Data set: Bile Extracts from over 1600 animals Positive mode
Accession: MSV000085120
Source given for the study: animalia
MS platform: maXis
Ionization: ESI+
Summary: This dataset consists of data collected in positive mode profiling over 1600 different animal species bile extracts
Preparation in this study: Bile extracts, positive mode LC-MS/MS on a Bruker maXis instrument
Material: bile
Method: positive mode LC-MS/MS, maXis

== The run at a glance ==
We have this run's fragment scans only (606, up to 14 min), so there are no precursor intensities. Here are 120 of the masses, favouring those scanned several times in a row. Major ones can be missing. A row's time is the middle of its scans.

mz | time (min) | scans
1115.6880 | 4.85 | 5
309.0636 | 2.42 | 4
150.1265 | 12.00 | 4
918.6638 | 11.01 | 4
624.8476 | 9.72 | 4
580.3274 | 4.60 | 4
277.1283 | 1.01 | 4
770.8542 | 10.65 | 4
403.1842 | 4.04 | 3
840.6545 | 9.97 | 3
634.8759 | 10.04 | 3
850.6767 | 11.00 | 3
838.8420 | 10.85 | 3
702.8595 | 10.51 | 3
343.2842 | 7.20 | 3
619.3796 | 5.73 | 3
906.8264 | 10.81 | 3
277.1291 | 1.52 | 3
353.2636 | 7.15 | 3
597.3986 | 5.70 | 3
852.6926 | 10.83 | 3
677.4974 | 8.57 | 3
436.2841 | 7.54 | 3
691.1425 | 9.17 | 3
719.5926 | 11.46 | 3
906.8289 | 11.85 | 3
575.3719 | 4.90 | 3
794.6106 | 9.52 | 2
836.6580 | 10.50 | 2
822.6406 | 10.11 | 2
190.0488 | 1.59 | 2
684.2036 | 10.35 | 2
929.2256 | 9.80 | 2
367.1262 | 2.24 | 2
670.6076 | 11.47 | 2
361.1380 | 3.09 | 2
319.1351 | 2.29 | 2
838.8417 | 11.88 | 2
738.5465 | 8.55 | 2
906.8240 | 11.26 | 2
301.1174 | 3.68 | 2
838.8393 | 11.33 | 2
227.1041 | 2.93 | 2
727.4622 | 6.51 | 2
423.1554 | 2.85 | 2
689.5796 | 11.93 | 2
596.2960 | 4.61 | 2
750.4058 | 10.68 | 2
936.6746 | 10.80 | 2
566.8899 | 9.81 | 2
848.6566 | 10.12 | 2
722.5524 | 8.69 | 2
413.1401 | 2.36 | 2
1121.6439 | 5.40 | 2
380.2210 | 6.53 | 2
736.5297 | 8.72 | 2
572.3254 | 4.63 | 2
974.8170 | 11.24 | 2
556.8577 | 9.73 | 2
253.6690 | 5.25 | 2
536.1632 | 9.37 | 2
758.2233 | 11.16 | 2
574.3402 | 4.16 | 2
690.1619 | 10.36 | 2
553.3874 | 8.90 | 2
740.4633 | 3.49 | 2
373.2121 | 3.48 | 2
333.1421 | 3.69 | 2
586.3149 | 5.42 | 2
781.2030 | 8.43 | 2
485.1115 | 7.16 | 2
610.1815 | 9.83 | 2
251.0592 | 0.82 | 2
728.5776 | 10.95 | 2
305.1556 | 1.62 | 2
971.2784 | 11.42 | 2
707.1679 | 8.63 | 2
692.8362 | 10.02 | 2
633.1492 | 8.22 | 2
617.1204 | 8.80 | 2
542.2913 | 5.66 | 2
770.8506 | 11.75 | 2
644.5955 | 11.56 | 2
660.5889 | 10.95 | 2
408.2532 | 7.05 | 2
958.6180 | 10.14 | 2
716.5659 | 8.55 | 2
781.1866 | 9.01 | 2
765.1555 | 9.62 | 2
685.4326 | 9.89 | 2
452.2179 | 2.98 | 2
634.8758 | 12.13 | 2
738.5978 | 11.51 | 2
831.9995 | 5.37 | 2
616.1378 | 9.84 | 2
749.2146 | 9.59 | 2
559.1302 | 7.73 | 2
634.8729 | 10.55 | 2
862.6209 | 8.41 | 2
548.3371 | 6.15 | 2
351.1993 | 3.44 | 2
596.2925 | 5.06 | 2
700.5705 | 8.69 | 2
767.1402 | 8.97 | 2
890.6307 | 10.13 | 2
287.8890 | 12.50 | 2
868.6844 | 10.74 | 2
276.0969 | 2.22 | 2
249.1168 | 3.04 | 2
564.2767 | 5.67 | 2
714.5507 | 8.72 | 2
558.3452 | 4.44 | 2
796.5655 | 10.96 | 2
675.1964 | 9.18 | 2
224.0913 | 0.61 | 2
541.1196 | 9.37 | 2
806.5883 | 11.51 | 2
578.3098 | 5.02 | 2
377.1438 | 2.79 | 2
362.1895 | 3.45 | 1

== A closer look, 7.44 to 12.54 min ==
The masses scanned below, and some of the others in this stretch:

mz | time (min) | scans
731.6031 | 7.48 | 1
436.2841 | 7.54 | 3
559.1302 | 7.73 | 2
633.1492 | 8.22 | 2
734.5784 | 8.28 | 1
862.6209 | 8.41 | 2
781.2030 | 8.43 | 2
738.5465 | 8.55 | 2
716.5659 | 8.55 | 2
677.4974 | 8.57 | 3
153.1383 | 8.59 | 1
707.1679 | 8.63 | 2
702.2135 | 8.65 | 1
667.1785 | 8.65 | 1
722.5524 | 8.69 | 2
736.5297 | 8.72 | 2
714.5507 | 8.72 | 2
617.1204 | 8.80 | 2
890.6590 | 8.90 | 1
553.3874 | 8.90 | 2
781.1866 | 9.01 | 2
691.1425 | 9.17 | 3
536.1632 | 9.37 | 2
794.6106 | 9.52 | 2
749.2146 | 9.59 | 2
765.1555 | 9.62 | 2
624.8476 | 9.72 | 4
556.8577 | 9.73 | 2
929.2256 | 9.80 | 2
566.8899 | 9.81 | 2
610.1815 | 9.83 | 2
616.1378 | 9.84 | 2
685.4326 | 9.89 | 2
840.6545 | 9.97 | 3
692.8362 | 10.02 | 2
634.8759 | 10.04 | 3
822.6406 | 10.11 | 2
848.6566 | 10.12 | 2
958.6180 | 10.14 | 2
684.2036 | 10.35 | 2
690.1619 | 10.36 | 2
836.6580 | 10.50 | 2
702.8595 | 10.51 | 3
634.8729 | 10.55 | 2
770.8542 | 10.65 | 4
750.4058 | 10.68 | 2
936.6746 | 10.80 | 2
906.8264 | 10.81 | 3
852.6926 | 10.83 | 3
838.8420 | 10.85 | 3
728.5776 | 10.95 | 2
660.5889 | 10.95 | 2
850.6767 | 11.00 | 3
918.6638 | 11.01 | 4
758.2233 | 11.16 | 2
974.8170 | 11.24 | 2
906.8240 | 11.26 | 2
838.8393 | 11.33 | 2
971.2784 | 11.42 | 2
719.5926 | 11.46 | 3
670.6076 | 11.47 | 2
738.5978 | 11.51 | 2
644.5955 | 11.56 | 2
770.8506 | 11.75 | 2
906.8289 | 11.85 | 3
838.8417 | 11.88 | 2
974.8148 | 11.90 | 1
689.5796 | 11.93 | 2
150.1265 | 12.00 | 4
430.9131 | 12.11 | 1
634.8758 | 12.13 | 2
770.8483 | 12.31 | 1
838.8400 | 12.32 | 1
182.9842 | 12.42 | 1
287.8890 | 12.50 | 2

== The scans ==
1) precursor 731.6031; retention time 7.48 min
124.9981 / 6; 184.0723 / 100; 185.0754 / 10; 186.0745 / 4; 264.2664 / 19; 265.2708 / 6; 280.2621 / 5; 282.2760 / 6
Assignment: Composition C41H84N2O6P+; not identified further.
Assigned peaks: m/z 184.0723 C5H15NO4P+ | m/z 264.2664 C18H34N+ | m/z 280.2621 C18H34NO+ | m/z 282.2760 C18H36NO+

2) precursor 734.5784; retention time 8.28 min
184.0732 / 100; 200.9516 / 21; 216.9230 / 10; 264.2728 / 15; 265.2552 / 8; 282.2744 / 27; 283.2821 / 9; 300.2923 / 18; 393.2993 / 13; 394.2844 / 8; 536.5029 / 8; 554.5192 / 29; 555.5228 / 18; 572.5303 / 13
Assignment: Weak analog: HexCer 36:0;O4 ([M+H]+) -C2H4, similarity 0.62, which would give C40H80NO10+.

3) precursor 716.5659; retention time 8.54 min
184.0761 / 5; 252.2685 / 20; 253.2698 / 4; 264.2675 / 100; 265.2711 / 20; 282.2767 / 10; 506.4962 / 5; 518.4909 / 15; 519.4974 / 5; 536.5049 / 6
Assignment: Probably HexCer 34:1;O3, C40H77NO9, as [M+H]+.
Assigned peaks: m/z 184.0761 C12H10NO+ | m/z 252.2685 C17H34N+ | m/z 264.2675 C18H34N+ | m/z 282.2767 C18H36NO+ | m/z 518.4909 C34H64NO2+ (C6H14O7 lost) | m/z 536.5049 C34H66NO3+ (C6H12O6 lost)

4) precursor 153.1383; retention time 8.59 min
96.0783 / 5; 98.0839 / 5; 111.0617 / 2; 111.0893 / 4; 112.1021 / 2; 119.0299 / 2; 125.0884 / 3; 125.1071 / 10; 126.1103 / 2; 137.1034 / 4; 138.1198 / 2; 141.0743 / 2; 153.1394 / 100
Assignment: Precursor loses C2H4 to 125.1071. By mass alone: 125.1071 C7H13N2+.

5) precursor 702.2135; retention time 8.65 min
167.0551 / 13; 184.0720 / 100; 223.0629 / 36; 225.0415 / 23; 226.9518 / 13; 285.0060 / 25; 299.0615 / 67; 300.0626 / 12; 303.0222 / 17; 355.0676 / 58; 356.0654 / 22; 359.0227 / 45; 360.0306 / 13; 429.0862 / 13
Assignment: Reads as siloxane background ion.

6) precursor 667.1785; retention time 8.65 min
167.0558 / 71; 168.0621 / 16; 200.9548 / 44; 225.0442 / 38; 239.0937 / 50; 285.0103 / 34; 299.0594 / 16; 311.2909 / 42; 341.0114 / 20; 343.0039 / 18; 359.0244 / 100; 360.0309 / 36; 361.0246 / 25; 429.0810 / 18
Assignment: Reads as siloxane background ion.

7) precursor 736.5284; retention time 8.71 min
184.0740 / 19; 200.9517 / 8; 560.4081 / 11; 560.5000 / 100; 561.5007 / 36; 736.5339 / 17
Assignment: Tentative composition C40H75NNaO9+. This ion alone may not settle the call.

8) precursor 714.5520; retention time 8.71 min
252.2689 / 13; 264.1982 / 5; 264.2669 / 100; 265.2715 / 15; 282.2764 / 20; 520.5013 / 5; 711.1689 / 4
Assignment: Tentatively CCCCCCCCCCCCCC=CC(O)C(COC1OC(C(=O)O)C(O)C(O)C1O)NC(=O)CCCCCCCCCCCCCCC or a related isomer (C40H75NO9, [M+H]+). Likely class: Sphingolipids.
Assigned peaks: m/z 252.2689 C17H34N+ | m/z 264.2669 C18H34N+ | m/z 282.2764 C18H36NO+ | m/z 520.5013 C34H66NO2+ (C6H10O7 lost)

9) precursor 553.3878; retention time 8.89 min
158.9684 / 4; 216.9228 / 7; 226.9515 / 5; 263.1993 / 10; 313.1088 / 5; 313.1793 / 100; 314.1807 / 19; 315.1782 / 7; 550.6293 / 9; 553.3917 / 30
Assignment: Tentative composition C30H58NaO5S+.
Assigned peaks: m/z 263.1993 C17H27O2+ | m/z 313.1088 C13H22NaO5S+ | m/z 553.3917 C30H58NaO5S+ precursor
Candidates for C30H58O5S [M+Na]+, with the chance of each: Didodecyl 3,3'-sulphinylbispropionate, CCCCCCCCCCCCOC(=O)CC[S+]([O-])CCC(=O)OCCCCCCCCCCCC, p=0.37 | not listed, p=0.63

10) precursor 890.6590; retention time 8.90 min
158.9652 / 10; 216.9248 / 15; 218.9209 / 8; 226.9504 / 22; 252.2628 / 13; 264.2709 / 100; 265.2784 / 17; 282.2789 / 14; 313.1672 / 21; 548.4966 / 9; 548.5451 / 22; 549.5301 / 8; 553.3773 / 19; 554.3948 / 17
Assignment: Tentative composition C48H92NO13+.

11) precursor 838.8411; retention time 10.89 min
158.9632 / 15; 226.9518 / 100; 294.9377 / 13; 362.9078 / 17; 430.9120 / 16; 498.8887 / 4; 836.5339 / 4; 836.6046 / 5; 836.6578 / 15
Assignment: Reads as salt cluster ion.

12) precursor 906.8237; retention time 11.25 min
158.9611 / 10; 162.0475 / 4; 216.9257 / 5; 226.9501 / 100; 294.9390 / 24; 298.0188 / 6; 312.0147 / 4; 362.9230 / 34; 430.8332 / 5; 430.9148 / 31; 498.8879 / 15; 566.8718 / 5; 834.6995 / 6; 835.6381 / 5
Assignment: Reads as salt cluster ion.

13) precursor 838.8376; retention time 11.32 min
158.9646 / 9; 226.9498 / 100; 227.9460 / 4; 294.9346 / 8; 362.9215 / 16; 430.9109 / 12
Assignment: Reads as salt cluster ion.

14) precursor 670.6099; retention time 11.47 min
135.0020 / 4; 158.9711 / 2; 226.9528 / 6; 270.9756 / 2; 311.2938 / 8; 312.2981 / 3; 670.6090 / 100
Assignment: Composition C42H81NNaO3+; not identified further. This ion alone may not settle the call.

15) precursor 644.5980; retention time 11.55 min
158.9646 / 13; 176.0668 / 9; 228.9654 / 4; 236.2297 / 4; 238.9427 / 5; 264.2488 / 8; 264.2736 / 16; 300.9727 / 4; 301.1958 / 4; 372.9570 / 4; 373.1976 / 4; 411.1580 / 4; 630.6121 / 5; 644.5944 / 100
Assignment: Tentative composition C40H79NNaO3+. This ion alone may not settle the call.

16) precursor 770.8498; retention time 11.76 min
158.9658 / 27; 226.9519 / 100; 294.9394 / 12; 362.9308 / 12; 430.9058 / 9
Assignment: Reads as salt cluster ion.

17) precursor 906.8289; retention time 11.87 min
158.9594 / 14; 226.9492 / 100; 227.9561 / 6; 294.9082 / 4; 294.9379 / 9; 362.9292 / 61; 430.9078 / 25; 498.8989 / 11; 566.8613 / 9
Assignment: Reads as salt cluster ion.

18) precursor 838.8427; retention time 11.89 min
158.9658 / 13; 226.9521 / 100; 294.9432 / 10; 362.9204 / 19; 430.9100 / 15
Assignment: Reads as salt cluster ion.

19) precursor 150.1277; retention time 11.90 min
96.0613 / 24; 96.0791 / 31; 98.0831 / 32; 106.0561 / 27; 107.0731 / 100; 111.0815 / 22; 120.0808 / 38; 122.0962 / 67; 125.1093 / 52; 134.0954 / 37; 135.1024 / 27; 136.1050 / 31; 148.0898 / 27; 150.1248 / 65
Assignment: Precursor loses C2H4 to 122.0962. By mass alone: 122.0962 C8H12N+, 120.0808 C8H10N+. Possible markers: 120.0808 (phenylalanine immonium).

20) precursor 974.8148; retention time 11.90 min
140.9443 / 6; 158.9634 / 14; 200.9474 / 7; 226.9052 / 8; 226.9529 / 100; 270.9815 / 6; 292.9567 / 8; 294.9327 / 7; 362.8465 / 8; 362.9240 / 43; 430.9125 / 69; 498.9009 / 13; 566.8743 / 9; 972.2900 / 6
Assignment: Reads as salt cluster ion.

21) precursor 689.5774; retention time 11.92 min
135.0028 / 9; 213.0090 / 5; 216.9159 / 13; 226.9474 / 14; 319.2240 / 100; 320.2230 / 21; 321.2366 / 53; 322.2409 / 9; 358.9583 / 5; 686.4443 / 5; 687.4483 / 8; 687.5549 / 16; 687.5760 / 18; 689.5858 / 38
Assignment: Probably CE 18:1;O, C45H78O3, as [M+Na]+. This scan alone may not settle the call.
Assigned peaks: m/z 321.2366 C18H34NaO3+ | m/z 689.5858 C45H78NaO3+ precursor

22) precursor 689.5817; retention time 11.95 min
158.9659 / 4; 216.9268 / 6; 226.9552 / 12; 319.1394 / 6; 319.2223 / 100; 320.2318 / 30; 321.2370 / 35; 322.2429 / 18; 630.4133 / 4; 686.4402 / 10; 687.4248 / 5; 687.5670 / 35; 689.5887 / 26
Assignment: Ion C45H78NaO3+, likely [M+Na]+ of C45H78O3; structure open. Likely class: Steroids and steroid derivatives.
Assigned peaks: m/z 321.2370 C18H34NaO3+
Candidates for C45H78O3 [M+Na]+, with the chance of each: CCCCCC=CC=CC(O)CCCCCCCC(=O)OC1CCC2(C)C(CCC3C2CCC2(C)C(C(C)CCCC(C)C)CCC32)C1 (in silico), p=0.07 | CCCCCC(O)C=CC=CCCCCCCCC(=O)OC1CCC2(C)C(CCC3C2CCC2(C)C(C(C)CCCC(C)C)CCC32)C1 (in silico), p=0.04 | not listed, p=0.89

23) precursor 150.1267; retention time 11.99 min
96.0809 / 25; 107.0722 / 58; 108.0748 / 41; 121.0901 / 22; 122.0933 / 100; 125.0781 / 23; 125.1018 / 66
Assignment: Composition C10H16N+; not identified further. This scan alone may not settle the call. Some main peaks are unassigned, so the spectrum may be mixed.

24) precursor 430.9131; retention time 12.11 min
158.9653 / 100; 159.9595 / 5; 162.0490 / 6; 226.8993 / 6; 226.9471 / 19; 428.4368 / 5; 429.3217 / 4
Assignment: Reads as salt cluster ion.

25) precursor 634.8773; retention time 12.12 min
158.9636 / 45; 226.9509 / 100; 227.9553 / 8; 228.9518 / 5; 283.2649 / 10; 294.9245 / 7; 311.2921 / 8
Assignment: Reads as salt cluster ion.

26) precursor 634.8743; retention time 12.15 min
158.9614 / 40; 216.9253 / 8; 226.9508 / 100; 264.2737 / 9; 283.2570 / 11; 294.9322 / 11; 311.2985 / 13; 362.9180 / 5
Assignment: Reads as salt cluster ion.

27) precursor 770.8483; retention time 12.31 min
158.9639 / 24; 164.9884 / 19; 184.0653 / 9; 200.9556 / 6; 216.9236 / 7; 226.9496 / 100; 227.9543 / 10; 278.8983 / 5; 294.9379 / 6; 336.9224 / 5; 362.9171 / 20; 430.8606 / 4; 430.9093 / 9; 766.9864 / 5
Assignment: Reads as salt cluster ion.

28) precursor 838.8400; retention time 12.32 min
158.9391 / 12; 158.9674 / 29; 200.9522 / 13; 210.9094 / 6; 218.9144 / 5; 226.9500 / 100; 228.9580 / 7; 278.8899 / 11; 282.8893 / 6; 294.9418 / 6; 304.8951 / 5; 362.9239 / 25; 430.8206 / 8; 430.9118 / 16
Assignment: Reads as salt cluster ion.

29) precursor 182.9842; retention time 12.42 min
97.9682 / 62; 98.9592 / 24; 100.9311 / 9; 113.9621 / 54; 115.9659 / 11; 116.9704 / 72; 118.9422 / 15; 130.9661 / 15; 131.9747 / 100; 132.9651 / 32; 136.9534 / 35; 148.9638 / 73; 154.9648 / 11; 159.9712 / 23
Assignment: Reads as inorganic or metal-containing ion.

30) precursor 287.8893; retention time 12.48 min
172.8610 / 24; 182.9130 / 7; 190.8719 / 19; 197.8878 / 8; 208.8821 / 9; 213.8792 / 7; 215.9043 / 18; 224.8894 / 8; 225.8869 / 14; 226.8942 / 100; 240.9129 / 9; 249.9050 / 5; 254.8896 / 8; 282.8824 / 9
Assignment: Reads as inorganic or metal-containing ion.

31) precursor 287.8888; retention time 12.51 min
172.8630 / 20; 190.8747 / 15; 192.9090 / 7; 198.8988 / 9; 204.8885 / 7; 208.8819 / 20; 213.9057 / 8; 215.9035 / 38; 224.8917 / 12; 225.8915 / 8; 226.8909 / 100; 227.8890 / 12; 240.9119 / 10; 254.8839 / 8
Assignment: Reads as inorganic or metal-containing ion.

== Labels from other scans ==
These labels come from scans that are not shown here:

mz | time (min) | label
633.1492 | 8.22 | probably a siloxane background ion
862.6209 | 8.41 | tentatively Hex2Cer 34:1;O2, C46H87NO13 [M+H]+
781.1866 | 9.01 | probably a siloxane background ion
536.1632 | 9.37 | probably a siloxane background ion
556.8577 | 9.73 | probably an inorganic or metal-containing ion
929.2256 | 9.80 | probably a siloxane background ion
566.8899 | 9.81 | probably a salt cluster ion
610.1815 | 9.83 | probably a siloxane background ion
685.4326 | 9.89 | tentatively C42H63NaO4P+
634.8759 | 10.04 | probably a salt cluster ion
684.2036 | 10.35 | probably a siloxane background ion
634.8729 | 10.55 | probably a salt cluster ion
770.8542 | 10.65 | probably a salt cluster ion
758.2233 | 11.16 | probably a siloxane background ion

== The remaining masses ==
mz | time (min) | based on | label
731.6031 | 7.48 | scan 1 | C41H84N2O6P+
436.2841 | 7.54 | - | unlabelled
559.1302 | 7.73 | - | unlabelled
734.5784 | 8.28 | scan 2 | unlabelled
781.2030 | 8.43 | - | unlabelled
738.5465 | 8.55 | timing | probably [M+Na]+ of the molecule that gives 716.5659 (likely HexCer 34:1;O3)
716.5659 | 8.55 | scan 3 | likely HexCer 34:1;O3, C40H77NO9 [M+H]+
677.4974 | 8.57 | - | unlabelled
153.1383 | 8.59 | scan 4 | unlabelled
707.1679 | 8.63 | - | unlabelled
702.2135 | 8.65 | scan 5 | probably a siloxane background ion
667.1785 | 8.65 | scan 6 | probably a siloxane background ion
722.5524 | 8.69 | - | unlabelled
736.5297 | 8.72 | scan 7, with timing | probably [M+Na]+ of the molecule that gives 714.5507 (C40H75NO9)
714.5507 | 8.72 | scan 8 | tentatively CCCCCCCCCCCCCC=CC(O)C(COC1OC(C(=O)O)C(O)C(O)C1O)NC(=O)CCCCCCCCCCCCCCC or an isomer, C40H75NO9 [M+H]+
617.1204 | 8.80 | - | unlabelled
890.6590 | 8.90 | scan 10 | tentatively C48H92NO13+
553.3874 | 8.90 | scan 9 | tentatively C30H58NaO5S+
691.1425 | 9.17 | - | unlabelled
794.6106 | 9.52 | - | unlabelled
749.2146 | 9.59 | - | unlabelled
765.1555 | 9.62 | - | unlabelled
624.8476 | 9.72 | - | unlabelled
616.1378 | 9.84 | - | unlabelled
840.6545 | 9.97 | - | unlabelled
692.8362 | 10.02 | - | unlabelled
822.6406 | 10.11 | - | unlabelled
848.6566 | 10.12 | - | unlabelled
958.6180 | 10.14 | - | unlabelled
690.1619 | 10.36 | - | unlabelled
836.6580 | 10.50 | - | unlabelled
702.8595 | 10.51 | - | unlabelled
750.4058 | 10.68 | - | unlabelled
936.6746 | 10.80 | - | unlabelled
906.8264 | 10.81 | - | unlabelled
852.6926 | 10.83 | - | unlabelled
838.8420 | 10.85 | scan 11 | probably a salt cluster ion
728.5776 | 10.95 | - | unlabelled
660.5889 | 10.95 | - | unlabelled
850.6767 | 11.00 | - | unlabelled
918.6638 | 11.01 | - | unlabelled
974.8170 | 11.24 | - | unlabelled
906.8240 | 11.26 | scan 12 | probably a salt cluster ion
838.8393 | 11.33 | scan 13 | probably a salt cluster ion
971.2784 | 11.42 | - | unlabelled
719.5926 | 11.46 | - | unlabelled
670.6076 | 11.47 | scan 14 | probably C42H81NNaO3+
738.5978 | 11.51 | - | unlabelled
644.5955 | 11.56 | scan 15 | tentatively C40H79NNaO3+
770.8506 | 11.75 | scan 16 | probably a salt cluster ion
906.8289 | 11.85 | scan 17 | probably a salt cluster ion
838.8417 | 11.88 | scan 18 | probably a salt cluster ion
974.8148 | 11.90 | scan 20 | probably a salt cluster ion
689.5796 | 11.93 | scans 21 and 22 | likely CE 18:1;O, C45H78O3 [M+Na]+
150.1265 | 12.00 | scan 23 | probably C10H16N+ (the spectrum may be mixed)
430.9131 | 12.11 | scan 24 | probably a salt cluster ion
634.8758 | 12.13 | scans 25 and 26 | probably a salt cluster ion
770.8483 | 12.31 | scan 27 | probably a salt cluster ion
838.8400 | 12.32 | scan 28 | probably a salt cluster ion
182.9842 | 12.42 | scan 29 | probably an inorganic or metal-containing ion
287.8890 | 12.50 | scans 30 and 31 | probably an inorganic or metal-containing ion

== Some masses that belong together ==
- At 8.55 min, 2 masses probably come from one molecule, likely HexCer 34:1;O3 (C40H77NO9): 716.5659 [M+H]+ and 738.5465 [M+Na]+.
- At 8.72 min, 2 masses probably come from one molecule, tentatively CCCCCCCCCCCCCC=CC(O)C(COC1OC(C(=O)O)C(O)C(O)C1O)NC(=O)CCCCCCCCCCCCCCC or an isomer (C40H75NO9): 714.5507 [M+H]+ and 736.5297 [M+Na]+.